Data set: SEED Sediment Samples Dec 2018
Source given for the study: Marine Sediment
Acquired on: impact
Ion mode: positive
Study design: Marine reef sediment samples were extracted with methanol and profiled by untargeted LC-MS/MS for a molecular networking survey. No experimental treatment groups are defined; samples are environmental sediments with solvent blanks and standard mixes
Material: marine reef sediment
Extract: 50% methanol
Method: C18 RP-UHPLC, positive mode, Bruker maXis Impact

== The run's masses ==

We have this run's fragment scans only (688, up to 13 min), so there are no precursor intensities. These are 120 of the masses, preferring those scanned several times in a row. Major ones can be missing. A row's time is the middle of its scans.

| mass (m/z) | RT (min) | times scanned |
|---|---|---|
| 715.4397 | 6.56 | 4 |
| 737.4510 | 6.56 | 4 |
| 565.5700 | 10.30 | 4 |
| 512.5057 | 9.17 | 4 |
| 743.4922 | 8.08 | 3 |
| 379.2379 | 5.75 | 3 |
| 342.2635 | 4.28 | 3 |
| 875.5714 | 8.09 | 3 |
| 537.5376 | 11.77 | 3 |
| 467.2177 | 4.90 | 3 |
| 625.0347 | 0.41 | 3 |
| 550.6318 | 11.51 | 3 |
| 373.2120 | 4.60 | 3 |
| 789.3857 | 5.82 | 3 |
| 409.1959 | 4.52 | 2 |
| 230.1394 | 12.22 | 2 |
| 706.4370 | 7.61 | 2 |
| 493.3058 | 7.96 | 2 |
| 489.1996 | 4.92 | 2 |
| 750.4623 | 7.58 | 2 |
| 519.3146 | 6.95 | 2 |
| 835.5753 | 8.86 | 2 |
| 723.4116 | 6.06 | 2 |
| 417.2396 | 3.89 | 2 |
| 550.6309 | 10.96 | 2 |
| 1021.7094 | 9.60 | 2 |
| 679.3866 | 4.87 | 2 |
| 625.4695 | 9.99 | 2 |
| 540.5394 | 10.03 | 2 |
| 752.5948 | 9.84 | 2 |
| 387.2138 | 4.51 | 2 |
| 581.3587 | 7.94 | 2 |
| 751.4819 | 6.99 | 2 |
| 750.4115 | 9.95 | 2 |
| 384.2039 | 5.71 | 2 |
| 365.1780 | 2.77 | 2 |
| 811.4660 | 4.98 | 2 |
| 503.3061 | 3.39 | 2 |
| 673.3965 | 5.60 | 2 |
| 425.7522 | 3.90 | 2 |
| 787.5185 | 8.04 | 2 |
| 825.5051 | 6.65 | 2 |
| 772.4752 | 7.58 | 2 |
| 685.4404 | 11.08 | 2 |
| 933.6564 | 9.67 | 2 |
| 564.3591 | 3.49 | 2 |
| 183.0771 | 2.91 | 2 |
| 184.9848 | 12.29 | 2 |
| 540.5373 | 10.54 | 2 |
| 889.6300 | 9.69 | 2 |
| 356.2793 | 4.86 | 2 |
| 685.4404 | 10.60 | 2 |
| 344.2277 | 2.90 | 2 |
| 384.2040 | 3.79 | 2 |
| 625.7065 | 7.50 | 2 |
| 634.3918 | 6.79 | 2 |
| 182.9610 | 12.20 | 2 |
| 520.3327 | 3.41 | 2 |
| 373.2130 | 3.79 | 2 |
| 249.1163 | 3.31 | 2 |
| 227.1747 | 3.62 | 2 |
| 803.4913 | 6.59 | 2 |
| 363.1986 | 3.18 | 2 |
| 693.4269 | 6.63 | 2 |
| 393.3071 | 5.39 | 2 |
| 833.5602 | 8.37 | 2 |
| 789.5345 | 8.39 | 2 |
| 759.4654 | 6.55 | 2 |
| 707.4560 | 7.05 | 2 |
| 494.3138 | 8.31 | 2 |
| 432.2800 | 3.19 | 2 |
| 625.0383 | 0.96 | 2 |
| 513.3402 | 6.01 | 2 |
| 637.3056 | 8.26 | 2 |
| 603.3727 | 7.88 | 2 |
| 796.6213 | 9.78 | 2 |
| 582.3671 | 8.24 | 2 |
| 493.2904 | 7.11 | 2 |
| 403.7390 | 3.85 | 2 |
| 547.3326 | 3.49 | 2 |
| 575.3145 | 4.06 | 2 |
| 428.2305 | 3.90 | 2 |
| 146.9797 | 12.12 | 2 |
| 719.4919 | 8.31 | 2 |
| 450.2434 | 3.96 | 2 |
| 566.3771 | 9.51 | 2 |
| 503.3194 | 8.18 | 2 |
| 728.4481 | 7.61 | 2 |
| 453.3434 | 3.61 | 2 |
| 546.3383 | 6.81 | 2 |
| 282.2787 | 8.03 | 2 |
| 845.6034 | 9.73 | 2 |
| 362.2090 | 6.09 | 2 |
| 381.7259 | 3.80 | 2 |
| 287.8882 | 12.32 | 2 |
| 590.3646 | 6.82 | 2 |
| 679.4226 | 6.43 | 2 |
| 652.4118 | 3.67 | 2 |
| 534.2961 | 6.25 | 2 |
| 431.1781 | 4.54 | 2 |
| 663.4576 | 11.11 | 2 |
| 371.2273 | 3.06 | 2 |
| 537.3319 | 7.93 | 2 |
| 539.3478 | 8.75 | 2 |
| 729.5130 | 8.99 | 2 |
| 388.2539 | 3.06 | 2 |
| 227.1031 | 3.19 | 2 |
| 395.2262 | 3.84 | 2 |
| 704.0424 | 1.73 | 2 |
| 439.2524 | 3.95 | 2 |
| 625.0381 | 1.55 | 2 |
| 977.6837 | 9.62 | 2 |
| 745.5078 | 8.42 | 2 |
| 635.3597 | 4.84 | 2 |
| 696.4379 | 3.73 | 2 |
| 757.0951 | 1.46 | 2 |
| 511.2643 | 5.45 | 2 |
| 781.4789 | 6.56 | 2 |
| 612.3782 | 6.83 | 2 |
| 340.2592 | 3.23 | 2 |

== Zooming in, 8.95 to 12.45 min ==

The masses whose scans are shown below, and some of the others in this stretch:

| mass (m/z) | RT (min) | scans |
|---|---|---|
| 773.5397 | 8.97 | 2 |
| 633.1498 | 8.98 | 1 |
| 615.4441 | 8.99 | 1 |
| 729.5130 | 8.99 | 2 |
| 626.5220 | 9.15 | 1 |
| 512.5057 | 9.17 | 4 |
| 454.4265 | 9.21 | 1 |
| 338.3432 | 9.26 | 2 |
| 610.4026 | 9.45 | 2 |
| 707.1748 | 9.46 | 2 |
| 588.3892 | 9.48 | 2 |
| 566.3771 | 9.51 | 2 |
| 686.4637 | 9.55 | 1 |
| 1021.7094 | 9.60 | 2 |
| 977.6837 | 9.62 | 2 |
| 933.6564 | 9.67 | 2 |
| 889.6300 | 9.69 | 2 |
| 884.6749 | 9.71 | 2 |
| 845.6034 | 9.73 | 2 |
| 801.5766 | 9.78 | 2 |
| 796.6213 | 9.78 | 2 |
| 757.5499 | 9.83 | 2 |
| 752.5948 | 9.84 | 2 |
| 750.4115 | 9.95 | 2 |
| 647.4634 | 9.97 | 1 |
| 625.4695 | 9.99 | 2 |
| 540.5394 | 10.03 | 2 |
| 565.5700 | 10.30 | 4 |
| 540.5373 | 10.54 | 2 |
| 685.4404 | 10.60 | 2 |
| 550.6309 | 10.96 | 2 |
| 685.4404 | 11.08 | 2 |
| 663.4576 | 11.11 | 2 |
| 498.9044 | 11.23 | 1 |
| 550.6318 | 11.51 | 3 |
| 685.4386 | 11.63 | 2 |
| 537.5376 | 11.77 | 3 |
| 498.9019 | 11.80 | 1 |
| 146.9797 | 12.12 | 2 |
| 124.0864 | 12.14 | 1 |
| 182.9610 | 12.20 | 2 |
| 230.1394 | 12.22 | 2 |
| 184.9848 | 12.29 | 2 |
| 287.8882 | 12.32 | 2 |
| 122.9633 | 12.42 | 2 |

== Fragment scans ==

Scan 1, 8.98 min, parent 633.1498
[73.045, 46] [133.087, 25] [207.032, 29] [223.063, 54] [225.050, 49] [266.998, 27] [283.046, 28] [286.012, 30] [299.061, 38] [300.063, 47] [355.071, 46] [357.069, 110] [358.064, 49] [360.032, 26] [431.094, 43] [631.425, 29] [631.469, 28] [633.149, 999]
Best ion formula, uncertain: C33H31Cl2N4O3S+. This scan alone may not settle the call. Confidence 0.70.
Annotated peaks:
  223.063: C11H12ClN2O+
  286.012: C11H10Cl2N3O2+
  355.071: C15H17Cl2N4O2+
  633.149: precursor
Candidates for C33H30Cl2N4O3S [M+H]+, with the chance of each:
  8% Cc1cc(C)c(C2C(C#N)=C(N)N(c3ccc(Cl)c([N+](=O)[O-])c3)C3=C2C(=O)CC(C)(C)C3)cc1CSc1ccc(Cl)cc1
  4% Cc1cc(CSc2ccc(Cl)cc2)c(C)c(C2C(C#N)=C(N)N(c3cc([N+](=O)[O-])ccc3Cl)C3=C2C(=O)CC(C)(C)C3)c1
  4% Cc1cc(C)c(C2C(C#N)=C(N)N(c3cc([N+](=O)[O-])ccc3Cl)C3=C2C(=O)CC(C)(C)C3)cc1CSc1ccc(Cl)cc1
  3% Cc1cc(C)c(C2C(C#N)=C(N)N(c3ccc(Cl)cc3[N+](=O)[O-])C3=C2C(=O)CC(C)(C)C3)cc1CSc1ccc(Cl)cc1
  3% Cc1cc(CSc2ccc(Cl)cc2)c(C)c(C2C(C#N)=C(N)N(c3ccc(Cl)c([N+](=O)[O-])c3)C3=C2C(=O)CC(C)(C)C3)c1
  78% none of these

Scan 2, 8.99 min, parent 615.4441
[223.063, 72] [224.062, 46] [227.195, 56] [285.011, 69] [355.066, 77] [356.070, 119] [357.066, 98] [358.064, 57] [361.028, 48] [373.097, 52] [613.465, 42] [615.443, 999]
Reads as siloxane background ion. This scan alone may not settle the call. Confidence 0.93.

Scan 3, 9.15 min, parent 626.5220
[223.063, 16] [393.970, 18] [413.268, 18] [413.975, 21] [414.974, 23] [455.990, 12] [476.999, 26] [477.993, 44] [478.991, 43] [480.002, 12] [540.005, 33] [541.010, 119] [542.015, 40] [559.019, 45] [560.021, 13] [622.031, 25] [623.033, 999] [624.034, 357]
Best ion formula, uncertain: C33H72NO9+. Much of the strong signal is not assigned to this ion.

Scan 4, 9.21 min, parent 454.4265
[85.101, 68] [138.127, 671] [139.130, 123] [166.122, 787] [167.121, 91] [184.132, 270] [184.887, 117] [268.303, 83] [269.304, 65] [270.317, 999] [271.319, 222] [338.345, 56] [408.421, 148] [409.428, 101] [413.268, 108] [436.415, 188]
Losses from the precursor: H2O to 436.415. Small ions: 166.122 C10H16NO+, 138.127 C9H16N+, 85.101 C6H13+.

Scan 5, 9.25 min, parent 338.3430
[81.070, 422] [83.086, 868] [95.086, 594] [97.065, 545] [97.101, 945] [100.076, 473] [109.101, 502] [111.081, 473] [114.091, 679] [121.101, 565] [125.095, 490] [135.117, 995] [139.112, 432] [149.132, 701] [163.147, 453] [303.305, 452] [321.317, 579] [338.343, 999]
Ranked ion formulas (unconfirmed): C22H44NO+, score 0.52. Top candidate: [M+H]+ of C22H43NO. Under C22H44NO+: peaks explained: 163.147 C12H19+, 149.132 C11H17+, 139.112 C9H15O+, 135.117 C10H15+, 125.095 C8H13O+, 121.101 C9H13+, 114.091 C6H12NO+, 109.101 C8H13+, 100.076 C5H10NO+, 97.101 C7H13+, 97.065 C6H9O+, 95.086 C7H11+, 83.086 C6H11+, 81.070 C6H9+. Losses from the precursor: H2O + NH3 to 303.305.

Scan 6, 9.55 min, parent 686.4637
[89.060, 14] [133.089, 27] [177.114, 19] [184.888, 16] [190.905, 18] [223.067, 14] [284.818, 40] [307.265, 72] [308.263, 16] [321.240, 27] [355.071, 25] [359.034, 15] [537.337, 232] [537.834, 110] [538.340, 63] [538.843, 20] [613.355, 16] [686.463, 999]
Small ions: 89.060 C4H9O2+.

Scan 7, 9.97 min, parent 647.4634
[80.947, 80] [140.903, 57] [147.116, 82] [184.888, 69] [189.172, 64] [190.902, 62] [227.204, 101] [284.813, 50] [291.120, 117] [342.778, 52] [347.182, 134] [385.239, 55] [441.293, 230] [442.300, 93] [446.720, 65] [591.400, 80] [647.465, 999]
Losses from the precursor: C4H8 to 591.400. Small ions: 147.116 C11H15+.

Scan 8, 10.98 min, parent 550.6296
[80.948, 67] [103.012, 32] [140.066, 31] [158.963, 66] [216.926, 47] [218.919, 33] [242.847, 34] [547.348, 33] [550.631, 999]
Reads as inorganic or metal-containing ion. Confidence 0.65.

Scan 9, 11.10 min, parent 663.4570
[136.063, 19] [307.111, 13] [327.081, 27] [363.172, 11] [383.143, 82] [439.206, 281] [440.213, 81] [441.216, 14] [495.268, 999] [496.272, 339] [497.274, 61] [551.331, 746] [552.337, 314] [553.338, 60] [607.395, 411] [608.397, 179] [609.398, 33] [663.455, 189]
Best ion formula, uncertain: C42H64O4P+. This scan alone may not settle the call.

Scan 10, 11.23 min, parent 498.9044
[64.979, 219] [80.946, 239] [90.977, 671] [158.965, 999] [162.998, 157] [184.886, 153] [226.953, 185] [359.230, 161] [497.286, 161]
Reads as salt cluster ion. Confidence 0.80.

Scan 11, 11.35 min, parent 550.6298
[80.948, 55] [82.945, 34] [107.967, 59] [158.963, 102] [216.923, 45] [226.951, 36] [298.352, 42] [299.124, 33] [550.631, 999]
Reads as inorganic or metal-containing ion. Confidence 0.65.

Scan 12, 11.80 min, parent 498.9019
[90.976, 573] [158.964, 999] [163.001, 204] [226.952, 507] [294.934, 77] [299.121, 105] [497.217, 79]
Reads as salt cluster ion. Confidence 0.96.

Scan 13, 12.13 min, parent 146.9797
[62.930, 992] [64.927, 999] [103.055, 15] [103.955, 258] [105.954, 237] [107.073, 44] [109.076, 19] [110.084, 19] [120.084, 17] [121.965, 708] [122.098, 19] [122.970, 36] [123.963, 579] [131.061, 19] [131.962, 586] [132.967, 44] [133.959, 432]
Reads as inorganic or metal-containing ion. Confidence 0.80.

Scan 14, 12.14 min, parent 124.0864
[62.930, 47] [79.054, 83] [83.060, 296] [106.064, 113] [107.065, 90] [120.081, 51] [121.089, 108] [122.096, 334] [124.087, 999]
The ion is C6H10N3+.

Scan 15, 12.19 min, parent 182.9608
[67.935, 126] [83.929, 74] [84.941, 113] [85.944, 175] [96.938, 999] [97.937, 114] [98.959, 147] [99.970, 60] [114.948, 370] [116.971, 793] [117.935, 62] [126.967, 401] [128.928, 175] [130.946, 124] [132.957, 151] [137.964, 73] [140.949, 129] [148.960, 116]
Reads as inorganic or metal-containing ion. This scan alone may not settle the call. Confidence 0.78.

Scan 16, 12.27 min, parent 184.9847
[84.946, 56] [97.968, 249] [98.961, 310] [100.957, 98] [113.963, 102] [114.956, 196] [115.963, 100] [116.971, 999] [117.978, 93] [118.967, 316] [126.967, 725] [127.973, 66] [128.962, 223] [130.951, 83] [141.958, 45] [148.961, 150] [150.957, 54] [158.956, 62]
Reads as inorganic or metal-containing ion. Confidence 0.80.

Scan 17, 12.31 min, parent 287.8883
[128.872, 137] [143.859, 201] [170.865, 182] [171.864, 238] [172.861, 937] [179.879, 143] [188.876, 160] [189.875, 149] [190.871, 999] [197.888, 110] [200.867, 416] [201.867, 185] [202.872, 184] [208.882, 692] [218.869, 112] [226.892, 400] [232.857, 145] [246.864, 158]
Reads as inorganic or metal-containing ion. Confidence 0.80.

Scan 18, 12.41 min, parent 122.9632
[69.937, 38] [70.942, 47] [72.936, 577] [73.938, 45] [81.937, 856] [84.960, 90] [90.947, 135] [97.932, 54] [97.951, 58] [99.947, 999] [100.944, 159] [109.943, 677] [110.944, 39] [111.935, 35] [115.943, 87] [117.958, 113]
Reads as inorganic or metal-containing ion. Confidence 0.80.

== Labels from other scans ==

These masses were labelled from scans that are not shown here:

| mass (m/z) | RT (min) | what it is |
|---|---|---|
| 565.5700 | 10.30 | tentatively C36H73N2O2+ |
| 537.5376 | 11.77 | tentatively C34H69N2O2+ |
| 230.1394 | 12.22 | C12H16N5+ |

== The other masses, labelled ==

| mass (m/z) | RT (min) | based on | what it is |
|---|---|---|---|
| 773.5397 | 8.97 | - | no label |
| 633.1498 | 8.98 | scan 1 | tentatively C33H31Cl2N4O3S+ |
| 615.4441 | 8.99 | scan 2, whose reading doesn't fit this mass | no label |
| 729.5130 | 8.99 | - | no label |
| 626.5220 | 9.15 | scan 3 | tentatively C33H72NO9+ (the spectrum may be mixed) |
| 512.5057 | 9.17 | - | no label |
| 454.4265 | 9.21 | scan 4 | no label |
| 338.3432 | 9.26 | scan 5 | no label |
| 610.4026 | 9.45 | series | probably a PEG-type polymer or detergent, in a series 44.026 Da apart in neutral mass |
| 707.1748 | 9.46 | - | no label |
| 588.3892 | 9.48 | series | probably a PEG-type polymer or detergent, in a series 44.026 Da apart in neutral mass |
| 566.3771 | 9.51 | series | probably a PEG-type polymer or detergent, in a series 44.026 Da apart in neutral mass |
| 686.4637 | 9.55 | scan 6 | no label |
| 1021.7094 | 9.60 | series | probably a PEG-type polymer or detergent, in a series 44.026 Da apart in neutral mass |
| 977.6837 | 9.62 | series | probably a PEG-type polymer or detergent, in a series 44.026 Da apart in neutral mass |
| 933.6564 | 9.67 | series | probably a PEG-type polymer or detergent, in a series 44.026 Da apart in neutral mass |
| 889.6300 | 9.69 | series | probably a PEG-type polymer or detergent, in a series 44.026 Da apart in neutral mass |
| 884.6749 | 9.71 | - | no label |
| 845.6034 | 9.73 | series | probably a PEG-type polymer or detergent, in a series 44.026 Da apart in neutral mass |
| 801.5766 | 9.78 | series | probably a PEG-type polymer or detergent, in a series 44.026 Da apart in neutral mass |
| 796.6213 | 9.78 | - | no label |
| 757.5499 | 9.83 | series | probably a PEG-type polymer or detergent, in a series 44.026 Da apart in neutral mass |
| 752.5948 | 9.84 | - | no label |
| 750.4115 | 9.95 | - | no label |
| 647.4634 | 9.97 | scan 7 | no label |
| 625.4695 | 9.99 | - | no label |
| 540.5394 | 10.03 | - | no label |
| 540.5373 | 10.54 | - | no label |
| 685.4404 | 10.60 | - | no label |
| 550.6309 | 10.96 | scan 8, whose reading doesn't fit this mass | no label |
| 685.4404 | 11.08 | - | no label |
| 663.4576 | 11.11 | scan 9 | tentatively C42H64O4P+ |
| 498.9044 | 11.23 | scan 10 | probably a salt cluster ion |
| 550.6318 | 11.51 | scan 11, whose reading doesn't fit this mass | no label |
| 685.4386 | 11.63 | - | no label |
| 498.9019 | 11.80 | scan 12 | probably a salt cluster ion |
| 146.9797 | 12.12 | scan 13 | probably an inorganic or metal-containing ion |
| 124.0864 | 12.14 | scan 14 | probably C6H10N3+ |
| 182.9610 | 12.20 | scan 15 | probably an inorganic or metal-containing ion |
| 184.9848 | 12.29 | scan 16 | probably an inorganic or metal-containing ion |
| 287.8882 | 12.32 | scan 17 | probably an inorganic or metal-containing ion |
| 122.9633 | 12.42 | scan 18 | probably an inorganic or metal-containing ion |